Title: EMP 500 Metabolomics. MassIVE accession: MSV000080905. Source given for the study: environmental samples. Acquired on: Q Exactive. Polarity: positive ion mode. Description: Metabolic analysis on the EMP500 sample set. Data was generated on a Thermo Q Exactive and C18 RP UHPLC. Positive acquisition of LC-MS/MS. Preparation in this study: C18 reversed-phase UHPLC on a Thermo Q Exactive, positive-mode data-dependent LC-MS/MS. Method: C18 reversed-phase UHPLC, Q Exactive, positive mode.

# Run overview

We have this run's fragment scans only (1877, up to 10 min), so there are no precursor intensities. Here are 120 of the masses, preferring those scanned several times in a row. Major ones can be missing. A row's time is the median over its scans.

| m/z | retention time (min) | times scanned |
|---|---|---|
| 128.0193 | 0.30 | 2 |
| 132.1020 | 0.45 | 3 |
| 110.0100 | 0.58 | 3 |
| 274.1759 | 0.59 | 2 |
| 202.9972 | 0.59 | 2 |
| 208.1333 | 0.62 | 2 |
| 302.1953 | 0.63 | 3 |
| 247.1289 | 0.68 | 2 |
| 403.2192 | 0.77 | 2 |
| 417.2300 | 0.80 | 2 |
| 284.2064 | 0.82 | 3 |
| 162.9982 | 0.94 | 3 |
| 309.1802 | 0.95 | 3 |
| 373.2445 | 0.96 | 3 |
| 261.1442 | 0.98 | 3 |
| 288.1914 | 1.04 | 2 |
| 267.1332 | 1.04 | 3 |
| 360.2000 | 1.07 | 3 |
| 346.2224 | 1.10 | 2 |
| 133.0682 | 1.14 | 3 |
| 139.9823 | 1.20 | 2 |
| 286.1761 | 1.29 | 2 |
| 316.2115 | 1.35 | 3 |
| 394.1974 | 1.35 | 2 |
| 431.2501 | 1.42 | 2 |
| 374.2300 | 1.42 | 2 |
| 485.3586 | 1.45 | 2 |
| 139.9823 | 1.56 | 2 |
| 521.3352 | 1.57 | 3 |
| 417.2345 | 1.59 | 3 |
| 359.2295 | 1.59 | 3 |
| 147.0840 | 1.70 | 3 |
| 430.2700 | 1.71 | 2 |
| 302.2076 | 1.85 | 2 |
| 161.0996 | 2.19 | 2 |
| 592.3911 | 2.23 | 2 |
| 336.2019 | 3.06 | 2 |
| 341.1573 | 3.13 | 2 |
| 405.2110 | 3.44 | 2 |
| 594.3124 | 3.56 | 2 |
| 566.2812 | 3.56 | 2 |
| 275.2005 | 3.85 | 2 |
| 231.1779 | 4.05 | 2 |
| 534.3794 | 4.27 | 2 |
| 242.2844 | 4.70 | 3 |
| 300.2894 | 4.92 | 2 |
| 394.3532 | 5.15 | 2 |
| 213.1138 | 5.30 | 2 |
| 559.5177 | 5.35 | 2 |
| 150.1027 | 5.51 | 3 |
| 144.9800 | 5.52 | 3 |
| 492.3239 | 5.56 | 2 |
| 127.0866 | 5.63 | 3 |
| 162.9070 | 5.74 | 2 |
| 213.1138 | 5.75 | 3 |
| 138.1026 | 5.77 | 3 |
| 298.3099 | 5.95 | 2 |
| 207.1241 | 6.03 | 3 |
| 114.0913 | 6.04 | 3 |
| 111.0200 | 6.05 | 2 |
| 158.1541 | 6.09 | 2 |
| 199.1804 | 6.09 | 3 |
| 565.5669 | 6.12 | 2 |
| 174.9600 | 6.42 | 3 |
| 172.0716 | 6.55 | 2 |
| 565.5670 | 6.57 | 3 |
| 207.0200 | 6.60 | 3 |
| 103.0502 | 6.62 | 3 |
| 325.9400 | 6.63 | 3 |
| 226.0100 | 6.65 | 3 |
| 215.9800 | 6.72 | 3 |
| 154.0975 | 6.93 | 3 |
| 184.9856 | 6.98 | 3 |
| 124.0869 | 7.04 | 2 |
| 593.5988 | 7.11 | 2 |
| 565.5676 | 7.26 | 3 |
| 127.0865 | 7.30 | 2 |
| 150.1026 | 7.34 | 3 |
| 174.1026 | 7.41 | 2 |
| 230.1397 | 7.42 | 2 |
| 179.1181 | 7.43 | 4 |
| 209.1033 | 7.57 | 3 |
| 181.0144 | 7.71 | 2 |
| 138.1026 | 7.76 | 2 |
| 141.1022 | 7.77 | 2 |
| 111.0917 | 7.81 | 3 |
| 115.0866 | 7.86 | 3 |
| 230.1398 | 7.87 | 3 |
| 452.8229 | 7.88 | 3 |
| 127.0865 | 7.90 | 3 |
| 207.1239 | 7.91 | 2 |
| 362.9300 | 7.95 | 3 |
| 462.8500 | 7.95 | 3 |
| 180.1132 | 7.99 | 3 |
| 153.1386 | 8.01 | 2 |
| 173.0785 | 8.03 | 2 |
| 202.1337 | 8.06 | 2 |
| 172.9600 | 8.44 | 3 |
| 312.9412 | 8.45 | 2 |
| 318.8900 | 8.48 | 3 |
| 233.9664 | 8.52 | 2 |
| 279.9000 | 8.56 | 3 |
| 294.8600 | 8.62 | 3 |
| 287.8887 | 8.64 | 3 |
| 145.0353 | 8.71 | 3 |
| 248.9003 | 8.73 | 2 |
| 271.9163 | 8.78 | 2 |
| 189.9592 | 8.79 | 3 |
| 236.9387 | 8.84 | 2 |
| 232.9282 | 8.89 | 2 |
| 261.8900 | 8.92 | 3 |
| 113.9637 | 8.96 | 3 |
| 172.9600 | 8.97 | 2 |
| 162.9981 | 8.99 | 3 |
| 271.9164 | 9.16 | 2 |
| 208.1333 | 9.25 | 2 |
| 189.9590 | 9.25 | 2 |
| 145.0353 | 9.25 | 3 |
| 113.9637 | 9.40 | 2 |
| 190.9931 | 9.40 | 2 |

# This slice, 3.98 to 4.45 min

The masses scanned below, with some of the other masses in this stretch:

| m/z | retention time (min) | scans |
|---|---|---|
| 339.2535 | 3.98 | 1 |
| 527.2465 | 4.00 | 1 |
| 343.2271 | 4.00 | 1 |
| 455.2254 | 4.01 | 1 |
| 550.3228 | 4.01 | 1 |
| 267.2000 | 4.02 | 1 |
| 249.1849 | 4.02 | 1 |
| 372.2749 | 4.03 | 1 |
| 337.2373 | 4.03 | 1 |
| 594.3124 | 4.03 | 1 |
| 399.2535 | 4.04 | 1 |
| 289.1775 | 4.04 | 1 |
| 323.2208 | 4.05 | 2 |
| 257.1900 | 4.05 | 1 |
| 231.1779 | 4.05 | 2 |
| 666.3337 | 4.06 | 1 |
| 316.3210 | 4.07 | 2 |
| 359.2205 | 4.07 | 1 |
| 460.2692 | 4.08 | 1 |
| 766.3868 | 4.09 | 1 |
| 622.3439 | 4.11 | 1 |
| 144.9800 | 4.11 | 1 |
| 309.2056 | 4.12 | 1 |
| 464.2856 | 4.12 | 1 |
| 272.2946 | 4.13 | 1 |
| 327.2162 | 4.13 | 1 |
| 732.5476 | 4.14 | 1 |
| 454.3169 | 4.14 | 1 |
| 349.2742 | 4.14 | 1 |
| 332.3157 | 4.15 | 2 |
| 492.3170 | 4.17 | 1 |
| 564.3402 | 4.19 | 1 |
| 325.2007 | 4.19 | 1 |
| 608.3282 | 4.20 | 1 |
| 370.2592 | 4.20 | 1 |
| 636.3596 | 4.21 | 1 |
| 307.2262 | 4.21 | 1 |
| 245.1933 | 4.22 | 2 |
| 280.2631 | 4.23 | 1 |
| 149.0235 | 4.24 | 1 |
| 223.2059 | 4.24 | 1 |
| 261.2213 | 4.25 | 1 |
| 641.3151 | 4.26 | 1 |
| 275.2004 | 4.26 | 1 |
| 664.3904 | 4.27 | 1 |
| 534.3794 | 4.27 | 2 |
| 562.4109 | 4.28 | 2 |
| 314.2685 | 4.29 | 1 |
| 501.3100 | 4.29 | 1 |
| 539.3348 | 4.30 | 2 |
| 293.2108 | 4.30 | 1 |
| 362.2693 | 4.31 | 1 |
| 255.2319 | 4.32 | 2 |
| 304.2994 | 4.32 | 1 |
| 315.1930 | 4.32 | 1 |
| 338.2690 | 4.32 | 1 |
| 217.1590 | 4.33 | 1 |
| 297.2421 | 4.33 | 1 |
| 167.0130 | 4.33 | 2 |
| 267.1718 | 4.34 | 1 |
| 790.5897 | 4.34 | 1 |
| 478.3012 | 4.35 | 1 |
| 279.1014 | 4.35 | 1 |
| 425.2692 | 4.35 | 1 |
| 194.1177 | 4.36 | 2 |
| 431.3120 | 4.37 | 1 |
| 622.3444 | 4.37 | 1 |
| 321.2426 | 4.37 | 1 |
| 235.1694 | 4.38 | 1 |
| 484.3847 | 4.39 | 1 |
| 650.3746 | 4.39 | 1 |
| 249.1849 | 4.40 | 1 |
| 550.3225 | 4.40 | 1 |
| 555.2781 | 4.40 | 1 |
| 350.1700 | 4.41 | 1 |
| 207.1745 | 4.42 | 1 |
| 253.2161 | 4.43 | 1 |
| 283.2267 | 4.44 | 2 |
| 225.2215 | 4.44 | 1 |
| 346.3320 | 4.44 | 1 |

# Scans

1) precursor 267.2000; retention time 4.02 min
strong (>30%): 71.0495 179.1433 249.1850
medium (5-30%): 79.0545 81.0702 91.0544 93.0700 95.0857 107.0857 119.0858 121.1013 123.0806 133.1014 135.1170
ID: Formula: undetermined. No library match.

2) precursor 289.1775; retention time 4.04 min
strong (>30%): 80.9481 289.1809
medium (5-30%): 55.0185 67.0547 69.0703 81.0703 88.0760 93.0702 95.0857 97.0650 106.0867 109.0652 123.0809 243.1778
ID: By mass alone: 123.0809 C8H11O+, 109.0652 C7H9O+, 106.0867 C4H12NO2+, 97.0650 C6H9O+, 95.0857 C7H11+, 93.0702 C7H9+, 88.0760 C4H10NO+, 81.0703 C6H9+, 69.0703 C5H9+, 67.0547 C5H7+, 55.0185 C3H3O+. Formula: undetermined. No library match.

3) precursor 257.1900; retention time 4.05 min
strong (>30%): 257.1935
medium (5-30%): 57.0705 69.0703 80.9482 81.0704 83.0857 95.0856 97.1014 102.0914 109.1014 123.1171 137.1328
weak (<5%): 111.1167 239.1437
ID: By mass alone: 137.1328 C10H17+, 123.1171 C9H15+, 111.1167 C8H15+, 109.1014 C8H13+, 97.1014 C7H13+, 95.0856 C7H11+, 83.0857 C6H11+, 81.0704 C6H9+, 69.0703 C5H9+, 57.0705 C4H9+. Formula: undetermined. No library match.

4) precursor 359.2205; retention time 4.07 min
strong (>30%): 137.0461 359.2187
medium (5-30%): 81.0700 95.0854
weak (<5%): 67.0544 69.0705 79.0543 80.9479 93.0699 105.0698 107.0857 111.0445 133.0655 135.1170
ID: By mass alone: 135.1170 C10H15+, 111.0445 C6H7O2+, 107.0857 C8H11+, 105.0698 C8H9+, 95.0854 C7H11+, 93.0699 C7H9+, 81.0700 C6H9+, 79.0543 C6H7+, 69.0705 C5H9+, 67.0544 C5H7+. Formula: undetermined. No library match.

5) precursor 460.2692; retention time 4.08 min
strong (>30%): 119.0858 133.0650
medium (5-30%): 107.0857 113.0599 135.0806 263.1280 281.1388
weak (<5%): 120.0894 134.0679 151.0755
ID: Ion C26H38NO6+, likely [M+NH4]+ of C26H34O6; structure open.
Peak formulas, by exact mass: 281.1388 C15H21O5+ | 263.1280 C15H19O4+ | 151.0755 C9H11O2+ | 135.0806 C9H11O+ | 133.0650 C9H9O+ | 119.0858 C9H11+ | 113.0599 C6H9O2+ | 107.0857 C8H11+

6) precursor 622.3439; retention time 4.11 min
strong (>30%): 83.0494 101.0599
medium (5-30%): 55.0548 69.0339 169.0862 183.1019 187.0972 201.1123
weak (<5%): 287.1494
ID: Ion C29H52NO13+, likely [M+NH4]+ of C29H48O13; structure open.
Peak formulas, by exact mass: 287.1494 C14H23O6+ | 201.1123 C10H17O4+ | 187.0972 C9H15O4+ | 183.1019 C10H15O3+ | 169.0862 C9H13O3+ | 101.0599 C5H9O2+ | 83.0494 C5H7O+ | 69.0339 C4H5O+ | 55.0548 C4H7+

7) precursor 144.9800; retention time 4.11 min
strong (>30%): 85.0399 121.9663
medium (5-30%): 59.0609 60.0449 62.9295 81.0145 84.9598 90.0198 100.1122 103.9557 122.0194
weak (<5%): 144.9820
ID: Mass differences fit C2H4O2 to 84.9598. Formula: undetermined. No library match.

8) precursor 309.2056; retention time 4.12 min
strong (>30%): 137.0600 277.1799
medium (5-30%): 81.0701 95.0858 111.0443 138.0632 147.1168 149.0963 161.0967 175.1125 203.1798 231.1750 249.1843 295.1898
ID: Ion C18H29O4+, likely [M+H]+ of C18H28O4; structure open.
Peak formulas, by exact mass: 295.1898 C17H27O4+ (loss of CH2) | 277.1799 C17H25O3+ (loss of CH4O) | 249.1843 C16H25O2+ (loss of C2H4O2) | 231.1750 C16H23O+ (loss of C2H6O3) | 203.1798 C15H23+ | 175.1125 C12H15O+ | 161.0967 C11H13O+ | 149.0963 C10H13O+ | 147.1168 C11H15+ | 137.0600 C8H9O2+ | 111.0443 C6H7O2+ | 95.0858 C7H11+ | 81.0701 C6H9+

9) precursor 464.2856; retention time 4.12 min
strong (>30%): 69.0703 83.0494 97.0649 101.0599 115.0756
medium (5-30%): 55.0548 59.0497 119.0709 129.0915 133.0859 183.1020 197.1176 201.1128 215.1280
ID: [M+NH4]+ of C22H38O9; a weak lead is CCCCC(O)CC(=O)OC(CCC)CC(=O)OC(CC)CC(=O)OC(C)CC(=O)O or something close to it.
Peak formulas, by exact mass: 215.1280 C11H19O4+ | 201.1128 C10H17O4+ | 197.1176 C11H17O3+ | 183.1020 C10H15O3+ | 133.0859 C6H13O3+ | 129.0915 C7H13O2+ | 119.0709 C5H11O3+ | 115.0756 C6H11O2+ | 101.0599 C5H9O2+ | 97.0649 C6H9O+ | 83.0494 C5H7O+ | 69.0703 C5H9+ | 59.0497 C3H7O+ | 55.0548 C4H7+

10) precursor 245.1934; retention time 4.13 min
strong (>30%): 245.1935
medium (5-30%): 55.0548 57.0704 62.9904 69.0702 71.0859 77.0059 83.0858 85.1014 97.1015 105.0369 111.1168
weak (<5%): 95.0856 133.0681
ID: Ion C14H29OS+, likely [M+H]+ of C14H28OS; structure open.
Peak formulas, by exact mass: 245.1935 C14H29OS+ (precursor) | 133.0681 C6H13OS+ | 111.1168 C8H15+ | 105.0369 C4H9OS+ | 97.1015 C7H13+ | 95.0856 C7H11+ | 85.1014 C6H13+ | 83.0858 C6H11+ | 77.0059 C2H5OS+ | 71.0859 C5H11+ | 69.0702 C5H9+ | 62.9904 CH3OS+ | 57.0704 C4H9+ | 55.0548 C4H7+

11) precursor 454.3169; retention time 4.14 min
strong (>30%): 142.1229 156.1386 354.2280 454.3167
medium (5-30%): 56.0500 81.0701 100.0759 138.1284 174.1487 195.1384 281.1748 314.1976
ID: Ion C25H44NO6+, likely [M+H]+ of C25H43NO6; structure open.
Peak formulas, by exact mass: 454.3167 C25H44NO6+ (precursor) | 354.2280 C19H32NO5+ | 314.1976 C16H28NO5+ | 281.1748 C16H25O4+ | 195.1384 C12H19O2+ | 174.1487 C9H20NO2+ | 156.1386 C9H18NO+ | 142.1229 C8H16NO+ | 138.1284 C9H16N+ | 100.0759 C5H10NO+ | 81.0701 C6H9+ | 56.0500 C3H6N+

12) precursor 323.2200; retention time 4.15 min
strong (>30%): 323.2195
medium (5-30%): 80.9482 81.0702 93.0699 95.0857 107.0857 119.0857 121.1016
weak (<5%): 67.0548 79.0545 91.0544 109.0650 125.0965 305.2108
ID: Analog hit: FA 18:3;O2 | [M+H-H2O]+ | delta +30.0106 | +CH2O. Ion formula C19H31O4+. The link is tentative.
Peak formulas, by exact mass: 323.2195 C19H31O4+ (precursor) | 305.2108 C19H29O3+ (loss of H2O) | 125.0965 C8H13O+ | 121.1016 C9H13+ | 119.0857 C9H11+ | 109.0650 C7H9O+ | 107.0857 C8H11+ | 95.0857 C7H11+ | 93.0699 C7H9+ | 91.0544 C7H7+ | 81.0702 C6H9+ | 79.0545 C6H7+ | 67.0548 C5H7+

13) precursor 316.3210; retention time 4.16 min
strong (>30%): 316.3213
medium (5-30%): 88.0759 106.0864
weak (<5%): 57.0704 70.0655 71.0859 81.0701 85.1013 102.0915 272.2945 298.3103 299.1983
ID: Level 3: related to the [M+H]+ ion of Lauryldiethanolamine, CCCCCCCCCCCCN(CCO)CCO, with +C3H6 (+42.0470 Da). Likely C19H41NO2, observed as [M+H]+. Reads as C3H6 more (longer chain). The scaffold is a hypothesis.
Peak formulas, by exact mass: 316.3213 C19H42NO2+ (precursor) | 298.3103 C19H40NO+ (loss of H2O) | 272.2945 C17H38NO+ (loss of C2H4O) | 106.0864 C4H12NO2+ | 102.0915 C5H12NO+ | 88.0759 C4H10NO+ | 85.1013 C6H13+ | 71.0859 C5H11+ | 70.0655 C4H8N+ | 57.0704 C4H9+

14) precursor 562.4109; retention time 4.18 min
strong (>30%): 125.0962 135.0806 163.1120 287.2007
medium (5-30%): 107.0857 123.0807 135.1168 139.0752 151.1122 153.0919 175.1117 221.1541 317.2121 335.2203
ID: Ion C33H56NO6+, likely [M+NH4]+ of C33H52O6; structure open.
Peak formulas, by exact mass: 335.2203 C20H31O4+ | 317.2121 C20H29O3+ | 287.2007 C19H27O2+ | 221.1541 C14H21O2+ | 175.1117 C12H15O+ | 163.1120 C11H15O+ | 153.0919 C9H13O2+ | 151.1122 C10H15O+ | 139.0752 C8H11O2+ | 135.1168 C10H15+ | 135.0806 C9H11O+ | 125.0962 C8H13O+ | 123.0807 C8H11O+ | 107.0857 C8H11+

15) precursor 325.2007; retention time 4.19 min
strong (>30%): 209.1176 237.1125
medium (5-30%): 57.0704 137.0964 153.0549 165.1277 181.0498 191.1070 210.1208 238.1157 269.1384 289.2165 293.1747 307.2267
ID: Best ion formula, uncertain: C18H29O5+.
Peak formulas, by exact mass: 293.1747 C17H25O4+ (loss of CH4O) | 269.1384 C14H21O5+ (loss of C4H8) | 237.1125 C13H17O4+ (loss of C5H12O) | 209.1176 C12H17O3+ | 191.1070 C12H15O2+ | 181.0498 C9H9O4+ | 165.1277 C11H17O+ | 153.0549 C8H9O3+ | 137.0964 C9H13O+ | 57.0704 C4H9+

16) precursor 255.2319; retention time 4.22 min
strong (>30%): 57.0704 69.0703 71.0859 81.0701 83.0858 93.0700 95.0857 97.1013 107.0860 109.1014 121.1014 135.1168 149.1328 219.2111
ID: The ion is C16H31O2+.
Peak formulas, by exact mass: 219.2111 C16H27+ (loss of 2 H2O) | 135.1168 C10H15+ | 121.1014 C9H13+ | 109.1014 C8H13+ | 107.0860 C8H11+ | 97.1013 C7H13+ | 95.0857 C7H11+ | 93.0700 C7H9+ | 83.0858 C6H11+ | 81.0701 C6H9+ | 71.0859 C5H11+ | 69.0703 C5H9+ | 57.0704 C4H9+

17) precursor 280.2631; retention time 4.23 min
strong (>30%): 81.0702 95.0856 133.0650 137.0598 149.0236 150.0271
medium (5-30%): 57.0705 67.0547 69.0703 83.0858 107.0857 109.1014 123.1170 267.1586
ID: The ion is C18H34NO+.
Peak formulas, by exact mass: 123.1170 C9H15+ | 109.1014 C8H13+ | 107.0857 C8H11+ | 95.0856 C7H11+ | 83.0858 C6H11+ | 81.0702 C6H9+ | 69.0703 C5H9+ | 67.0547 C5H7+ | 57.0705 C4H9+

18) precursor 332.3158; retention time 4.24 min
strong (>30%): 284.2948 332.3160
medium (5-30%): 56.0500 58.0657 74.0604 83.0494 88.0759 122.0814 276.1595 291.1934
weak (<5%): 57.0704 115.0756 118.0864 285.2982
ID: Best ion formula, uncertain: C19H42NO3+.
Peak formulas, by exact mass: 332.3160 C19H42NO3+ (precursor) | 284.2948 C18H38NO+ (loss of CH4O2) | 122.0814 C4H12NO3+ | 118.0864 C5H12NO2+ | 115.0756 C6H11O2+ | 88.0759 C4H10NO+ | 83.0494 C5H7O+ | 74.0604 C3H8NO+ | 58.0657 C3H8N+ | 57.0704 C4H9+ | 56.0500 C3H6N+

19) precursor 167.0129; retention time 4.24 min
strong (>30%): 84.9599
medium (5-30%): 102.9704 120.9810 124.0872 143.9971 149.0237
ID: Likely calcium adduct ion: CaC5H7N2O2+. A better scan would help confirm this.

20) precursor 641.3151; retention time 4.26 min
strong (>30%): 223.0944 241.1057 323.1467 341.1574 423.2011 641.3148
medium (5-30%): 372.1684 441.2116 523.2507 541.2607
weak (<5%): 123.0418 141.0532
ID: Ion C30H50NaO13+, likely [M+Na]+ of C30H50O13; structure open.
Peak formulas, by exact mass: 641.3148 C30H50NaO13+ (precursor) | 541.2607 C25H42NaO11+ | 523.2507 C25H40NaO10+ | 341.1574 C15H26NaO7+ | 323.1467 C15H24NaO6+ | 241.1057 C10H18NaO5+ | 223.0944 C10H16NaO4+ | 141.0532 C5H10NaO3+ | 123.0418 C5H8NaO2+

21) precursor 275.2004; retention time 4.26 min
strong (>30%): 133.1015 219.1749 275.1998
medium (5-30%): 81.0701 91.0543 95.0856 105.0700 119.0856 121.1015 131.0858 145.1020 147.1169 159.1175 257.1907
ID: The ion is C18H27O2+.
Peak formulas, by exact mass: 275.1998 C18H27O2+ (precursor) | 257.1907 C18H25O+ (loss of H2O) | 219.1749 C15H23O+ (loss of C3H4O) | 159.1175 C12H15+ | 147.1169 C11H15+ | 145.1020 C11H13+ | 133.1015 C10H13+ | 131.0858 C10H11+ | 121.1015 C9H13+ | 119.0856 C9H11+ | 105.0700 C8H9+ | 95.0856 C7H11+ | 91.0543 C7H7+ | 81.0701 C6H9+

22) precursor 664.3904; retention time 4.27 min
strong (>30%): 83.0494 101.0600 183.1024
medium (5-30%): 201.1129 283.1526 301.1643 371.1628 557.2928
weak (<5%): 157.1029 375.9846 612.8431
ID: Ion C32H58NO13+, likely [M+NH4]+ of C32H54O13; structure open. A better scan would help confirm this.
Peak formulas, by exact mass: 301.1643 C15H25O6+ | 201.1129 C10H17O4+ | 183.1024 C10H15O3+ | 101.0600 C5H9O2+ | 83.0494 C5H7O+

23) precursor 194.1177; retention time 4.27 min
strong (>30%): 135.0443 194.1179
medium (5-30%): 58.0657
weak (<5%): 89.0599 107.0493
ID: Ion C11H16NO2+, likely [M]+ of C11H16NO2; structure open.
Peak formulas, by exact mass: 194.1179 C11H16NO2+ (precursor) | 135.0443 C8H7O2+ (loss of C3H9N) | 107.0493 C7H7O+ (loss of C4H9NO) | 58.0657 C3H8N+
Structure candidates for C11H16NO2 [M]+, most likely first: (4-carboxyphenyl)methyl-trimethylazanium, C[N+](C)(C)Cc1ccc(C(=O)O)cc1 57% | (3-carboxyphenyl)methyl-trimethylazanium, C[N+](C)(C)Cc1cccc(C(=O)O)c1 6% | not listed 37%

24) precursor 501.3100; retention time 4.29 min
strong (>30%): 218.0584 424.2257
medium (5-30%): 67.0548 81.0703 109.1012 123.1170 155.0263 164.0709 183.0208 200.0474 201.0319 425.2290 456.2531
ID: Mass differences fit C2H7N to 456.2531. By mass alone: 123.1170 C9H15+, 109.1012 C8H13+, 81.0703 C6H9+, 67.0548 C5H7+. Formula: undetermined. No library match.

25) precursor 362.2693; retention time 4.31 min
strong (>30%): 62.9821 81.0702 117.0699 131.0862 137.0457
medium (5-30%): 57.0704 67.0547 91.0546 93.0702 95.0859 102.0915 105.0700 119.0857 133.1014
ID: The ion is C22H36NO3+.
Peak formulas, by exact mass: 133.1014 C10H13+ | 131.0862 C10H11+ | 119.0857 C9H11+ | 117.0699 C9H9+ | 105.0700 C8H9+ | 95.0859 C7H11+ | 93.0702 C7H9+ | 91.0546 C7H7+ | 81.0702 C6H9+ | 67.0547 C5H7+ | 57.0704 C4H9+

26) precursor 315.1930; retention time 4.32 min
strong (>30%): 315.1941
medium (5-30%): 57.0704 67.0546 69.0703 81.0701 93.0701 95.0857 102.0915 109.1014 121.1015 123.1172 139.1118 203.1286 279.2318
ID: Best ion formula, uncertain: C18H28NaO3+.
Peak formulas, by exact mass: 315.1941 C18H28NaO3+ (precursor) | 139.1118 C9H15O+ | 123.1172 C9H15+ | 121.1015 C9H13+ | 109.1014 C8H13+ | 95.0857 C7H11+ | 93.0701 C7H9+ | 81.0701 C6H9+ | 69.0703 C5H9+ | 67.0546 C5H7+ | 57.0704 C4H9+

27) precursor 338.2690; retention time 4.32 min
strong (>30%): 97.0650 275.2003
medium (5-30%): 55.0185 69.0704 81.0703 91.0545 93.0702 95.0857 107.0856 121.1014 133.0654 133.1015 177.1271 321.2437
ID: The ion is C20H36NO3+.
Peak formulas, by exact mass: 321.2437 C20H33O3+ (loss of NH3) | 275.2003 C18H27O2+ | 177.1271 C12H17O+ | 133.1015 C10H13+ | 133.0654 C9H9O+ | 121.1014 C9H13+ | 107.0856 C8H11+ | 97.0650 C6H9O+ | 95.0857 C7H11+ | 93.0702 C7H9+ | 91.0545 C7H7+ | 81.0703 C6H9+ | 69.0704 C5H9+ | 55.0185 C3H3O+

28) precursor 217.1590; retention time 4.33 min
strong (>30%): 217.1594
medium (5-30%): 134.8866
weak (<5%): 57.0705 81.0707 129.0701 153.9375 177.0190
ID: Ion C15H21O+, likely [M+H]+ of C15H20O; structure open.

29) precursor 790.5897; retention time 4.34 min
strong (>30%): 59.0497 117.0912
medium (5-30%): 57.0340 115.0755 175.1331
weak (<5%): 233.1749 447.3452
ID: Likely CC(O)COC(C)COC(C)COC(C)COC(C)COC(C)COC(C)COC(C)COC(C)COC(C)COC(C)COC(C)COC(C)CO (C39H80O14, [M+NH4]+).
Peak formulas, by exact mass: 233.1749 C12H25O4+ | 175.1331 C9H19O3+ | 117.0912 C6H13O2+ | 115.0755 C6H11O2+ | 59.0497 C3H7O+ | 57.0340 C3H5O+
Structure candidates for C39H80O14 [M+NH4]+, most likely first: CC(O)COC(C)COC(C)COC(C)COC(C)COC(C)COC(C)COC(C)COC(C)COC(C)COC(C)COC(C)COC(C)CO 77% | not listed 23%

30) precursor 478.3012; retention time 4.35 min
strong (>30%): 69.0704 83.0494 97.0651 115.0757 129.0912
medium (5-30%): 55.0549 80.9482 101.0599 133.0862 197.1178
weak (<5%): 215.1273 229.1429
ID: Ion C23H44NO9+, likely [M+NH4]+ of C23H40O9; structure open.
Peak formulas, by exact mass: 229.1429 C12H21O4+ | 215.1273 C11H19O4+ | 197.1178 C11H17O3+ | 133.0862 C6H13O3+ | 129.0912 C7H13O2+ | 115.0757 C6H11O2+ | 101.0599 C5H9O2+ | 97.0651 C6H9O+ | 83.0494 C5H7O+ | 69.0704 C5H9+ | 55.0549 C4H7+

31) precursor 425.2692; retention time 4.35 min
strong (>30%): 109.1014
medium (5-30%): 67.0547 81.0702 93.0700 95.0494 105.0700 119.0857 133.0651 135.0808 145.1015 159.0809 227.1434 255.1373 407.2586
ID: The ion is C27H37O4+. Class: Prenol lipids.
Peak formulas, by exact mass: 407.2586 C27H35O3+ (loss of H2O) | 255.1373 C17H19O2+ | 227.1434 C16H19O+ | 159.0809 C11H11O+ | 145.1015 C11H13+ | 135.0808 C9H11O+ | 133.0651 C9H9O+ | 119.0857 C9H11+ | 109.1014 C8H13+ | 105.0700 C8H9+ | 95.0494 C6H7O+ | 93.0700 C7H9+ | 81.0702 C6H9+ | 67.0547 C5H7+

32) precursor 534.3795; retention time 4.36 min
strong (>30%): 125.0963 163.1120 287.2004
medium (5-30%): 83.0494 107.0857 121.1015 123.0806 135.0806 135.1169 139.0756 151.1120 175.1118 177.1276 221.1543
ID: Ion C31H52NO6+, likely [M+NH4]+ of C31H48O6; structure open.
Peak formulas, by exact mass: 287.2004 C19H27O2+ | 221.1543 C14H21O2+ | 177.1276 C12H17O+ | 175.1118 C12H15O+ | 163.1120 C11H15O+ | 151.1120 C10H15O+ | 139.0756 C8H11O2+ | 135.1169 C10H15+ | 135.0806 C9H11O+ | 125.0963 C8H13O+ | 123.0806 C8H11O+ | 121.1015 C9H13+ | 107.0857 C8H11+ | 83.0494 C5H7O+

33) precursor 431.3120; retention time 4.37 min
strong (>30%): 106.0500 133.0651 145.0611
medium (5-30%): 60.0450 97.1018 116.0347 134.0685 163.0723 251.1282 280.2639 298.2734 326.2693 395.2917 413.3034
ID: Ion C22H43N2O6+, likely [M+H]+ of C22H42N2O6; structure open.
Peak formulas, by exact mass: 413.3034 C22H41N2O5+ (loss of H2O) | 395.2917 C22H39N2O4+ (loss of 2 H2O) | 326.2693 C19H36NO3+ | 298.2734 C18H36NO2+ | 280.2639 C18H34NO+ | 163.0723 C5H11N2O4+ | 145.0611 C5H9N2O3+ | 133.0651 C9H9O+ | 116.0347 C4H6NO3+ | 106.0500 C3H8NO3+ | 97.1018 C7H13+ | 60.0450 C2H6NO+
Structure candidates for C22H42N2O6 [M+H]+, most likely first: N-3-hydroxy-13-methyl-hexadecanoyl glycyl-serine, CC(C)CCCCCCCCCCCC(O)CC(=O)NCC(=O)NC(CO)C(=O)O 18% | CCCCCCCCCCCCCCC(O)CC(=O)NCC(=O)NC(CO)C(=O)O (in silico) 6% | not listed 76%

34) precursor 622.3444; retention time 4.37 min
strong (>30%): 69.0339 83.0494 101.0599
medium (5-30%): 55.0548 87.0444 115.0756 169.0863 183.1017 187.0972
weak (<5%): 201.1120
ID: Ion C29H52NO13+, likely [M+NH4]+ of C29H48O13; structure open.
Peak formulas, by exact mass: 201.1120 C10H17O4+ | 187.0972 C9H15O4+ | 183.1017 C10H15O3+ | 169.0863 C9H13O3+ | 115.0756 C6H11O2+ | 101.0599 C5H9O2+ | 87.0444 C4H7O2+ | 83.0494 C5H7O+ | 69.0339 C4H5O+ | 55.0548 C4H7+

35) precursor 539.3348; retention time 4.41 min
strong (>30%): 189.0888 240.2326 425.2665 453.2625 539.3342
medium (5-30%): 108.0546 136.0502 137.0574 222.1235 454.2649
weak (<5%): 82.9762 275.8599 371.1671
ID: Elutes with scan 32, and together they fit one molecule, C31H48O6, as [M+NH4]+ there and [M+Na]+ here. That would make the ion C31H48NaO6+.
Peak formulas, by exact mass: 539.3342 C31H48NaO6+ (precursor) | 425.2665 C25H38NaO4+ | 189.0888 C10H14NaO2+ | 137.0574 C6H10NaO2+

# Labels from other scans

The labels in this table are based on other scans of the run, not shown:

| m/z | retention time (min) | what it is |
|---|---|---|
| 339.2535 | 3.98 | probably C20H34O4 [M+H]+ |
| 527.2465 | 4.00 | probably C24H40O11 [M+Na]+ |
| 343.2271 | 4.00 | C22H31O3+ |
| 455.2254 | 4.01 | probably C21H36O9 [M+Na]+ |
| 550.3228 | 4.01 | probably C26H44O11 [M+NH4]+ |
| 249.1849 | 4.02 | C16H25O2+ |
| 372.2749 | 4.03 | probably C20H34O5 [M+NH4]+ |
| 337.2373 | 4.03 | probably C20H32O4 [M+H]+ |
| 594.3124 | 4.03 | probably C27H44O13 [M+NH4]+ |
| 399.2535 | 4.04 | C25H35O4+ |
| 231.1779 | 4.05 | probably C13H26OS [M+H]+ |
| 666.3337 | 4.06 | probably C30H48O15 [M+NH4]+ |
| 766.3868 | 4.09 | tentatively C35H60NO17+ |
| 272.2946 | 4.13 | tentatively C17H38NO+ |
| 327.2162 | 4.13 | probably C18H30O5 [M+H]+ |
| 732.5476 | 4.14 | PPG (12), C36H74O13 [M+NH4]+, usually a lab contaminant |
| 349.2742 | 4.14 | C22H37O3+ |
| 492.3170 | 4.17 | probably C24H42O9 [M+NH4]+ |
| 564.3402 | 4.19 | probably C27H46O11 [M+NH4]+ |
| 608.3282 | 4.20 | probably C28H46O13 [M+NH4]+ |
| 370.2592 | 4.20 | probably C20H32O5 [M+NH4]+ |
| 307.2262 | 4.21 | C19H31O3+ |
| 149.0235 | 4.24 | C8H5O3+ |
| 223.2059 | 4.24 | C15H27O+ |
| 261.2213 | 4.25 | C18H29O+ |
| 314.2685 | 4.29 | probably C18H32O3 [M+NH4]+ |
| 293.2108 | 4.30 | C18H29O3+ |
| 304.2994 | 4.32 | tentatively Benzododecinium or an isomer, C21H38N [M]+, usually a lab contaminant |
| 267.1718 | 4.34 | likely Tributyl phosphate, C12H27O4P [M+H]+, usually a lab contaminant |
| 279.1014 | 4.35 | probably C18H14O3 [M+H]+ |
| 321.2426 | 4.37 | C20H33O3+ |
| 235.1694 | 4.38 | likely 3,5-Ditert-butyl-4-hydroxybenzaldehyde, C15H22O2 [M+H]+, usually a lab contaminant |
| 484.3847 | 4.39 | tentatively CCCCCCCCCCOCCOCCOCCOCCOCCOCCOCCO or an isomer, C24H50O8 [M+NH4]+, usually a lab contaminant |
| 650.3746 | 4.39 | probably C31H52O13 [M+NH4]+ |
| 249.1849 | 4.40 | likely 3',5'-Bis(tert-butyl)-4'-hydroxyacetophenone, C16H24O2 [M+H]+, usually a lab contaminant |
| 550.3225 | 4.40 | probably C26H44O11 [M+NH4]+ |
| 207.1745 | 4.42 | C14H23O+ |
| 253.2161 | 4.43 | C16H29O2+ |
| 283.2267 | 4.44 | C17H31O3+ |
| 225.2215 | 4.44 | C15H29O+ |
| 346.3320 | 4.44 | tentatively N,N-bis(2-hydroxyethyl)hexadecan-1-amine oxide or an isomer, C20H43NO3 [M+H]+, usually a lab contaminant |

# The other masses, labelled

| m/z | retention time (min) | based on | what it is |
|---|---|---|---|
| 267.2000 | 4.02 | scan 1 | no label |
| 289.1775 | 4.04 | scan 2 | no label |
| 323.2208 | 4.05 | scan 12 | C19H31O4+ |
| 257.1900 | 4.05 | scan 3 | no label |
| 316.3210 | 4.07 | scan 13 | probably C19H41NO2 [M+H]+ |
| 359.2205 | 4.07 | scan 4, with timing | probably [M+Na]+ of the molecule that gives 337.2373 (C20H32O4) |
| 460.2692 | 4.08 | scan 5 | probably C26H34O6 [M+NH4]+ |
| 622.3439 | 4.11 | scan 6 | probably C29H48O13 [M+NH4]+ |
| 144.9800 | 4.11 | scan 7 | no label |
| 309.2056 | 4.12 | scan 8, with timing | probably [M+H-H2O]+ of the molecule that gives 327.2162 (C18H30O5) |
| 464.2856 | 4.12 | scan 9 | tentatively CCCCC(O)CC(=O)OC(CCC)CC(=O)OC(CC)CC(=O)OC(C)CC(=O)O or an isomer, C22H38O9 [M+NH4]+ |
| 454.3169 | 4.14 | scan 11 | probably C25H43NO6 [M+H]+ |
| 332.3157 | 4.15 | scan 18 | tentatively C19H42NO3+ |
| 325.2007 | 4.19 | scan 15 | tentatively C18H29O5+ |
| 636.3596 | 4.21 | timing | probably [M+NH4]+ of the molecule that gives 641.3151 (C30H50O13) |
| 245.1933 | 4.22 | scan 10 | probably C14H28OS [M+H]+ |
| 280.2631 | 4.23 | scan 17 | C18H34NO+ |
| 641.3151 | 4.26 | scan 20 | probably C30H50O13 [M+Na]+ |
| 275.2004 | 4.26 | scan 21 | C18H27O2+ |
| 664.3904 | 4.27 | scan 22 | probably C32H54O13 [M+NH4]+ |
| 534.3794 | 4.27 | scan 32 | probably C31H48O6 [M+NH4]+ |
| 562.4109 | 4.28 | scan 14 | probably C33H52O6 [M+NH4]+ |
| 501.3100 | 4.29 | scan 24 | no label |
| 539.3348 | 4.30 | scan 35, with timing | probably [M+Na]+ of the molecule that gives 534.3794 (C31H48O6) |
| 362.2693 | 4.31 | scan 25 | C22H36NO3+ |
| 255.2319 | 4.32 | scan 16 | C16H31O2+ |
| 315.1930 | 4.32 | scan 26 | tentatively C18H28NaO3+ |
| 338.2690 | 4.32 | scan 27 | C20H36NO3+ |
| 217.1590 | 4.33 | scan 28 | probably C15H20O [M+H]+ |
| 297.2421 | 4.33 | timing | probably [M+H]+ of the molecule that gives 314.2685 (C18H32O3) |
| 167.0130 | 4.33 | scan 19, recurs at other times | probably a calcium adduct ion (perhaps background, or a peak's tail) |
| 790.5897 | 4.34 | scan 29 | likely CC(O)COC(C)COC(C)COC(C)COC(C)COC(C)COC(C)COC(C)COC(C)COC(C)COC(C)COC(C)COC(C)CO, C39H80O14 [M+NH4]+, usually a lab contaminant |
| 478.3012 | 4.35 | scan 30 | probably C23H40O9 [M+NH4]+ |
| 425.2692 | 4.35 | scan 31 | C27H37O4+ |
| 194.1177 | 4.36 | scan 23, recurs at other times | probably C11H16NO2 [M]+ (perhaps background, or a peak's tail) |
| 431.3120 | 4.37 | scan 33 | probably C22H42N2O6 [M+H]+ |
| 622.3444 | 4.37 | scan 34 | probably C29H48O13 [M+NH4]+ |
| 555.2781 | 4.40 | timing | probably [M+Na]+ of the molecule that gives 550.3225 (C26H44O11) |
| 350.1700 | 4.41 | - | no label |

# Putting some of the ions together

- At 4.03 min, 2 masses probably come from one molecule, C20H32O4: 337.2373 [M+H]+ and 359.2205 [M+Na]+.
- At 4.13 min, 2 masses probably come from one molecule, C18H30O5: 327.2162 [M+H]+ and 309.2056 [M+H-H2O]+.
- At 4.26 min, 2 masses probably come from one molecule, C30H50O13: 641.3151 [M+Na]+ and 636.3596 [M+NH4]+.
- At 4.27 min, 2 masses probably come from one molecule, C31H48O6: 534.3794 [M+NH4]+ and 539.3348 [M+Na]+.
- At 4.29 min, 2 masses probably come from one molecule, C18H32O3: 314.2685 [M+NH4]+ and 297.2421 [M+H]+.
- At 4.40 min, 2 masses probably come from one molecule, C26H44O11: 550.3225 [M+NH4]+ and 555.2781 [M+Na]+.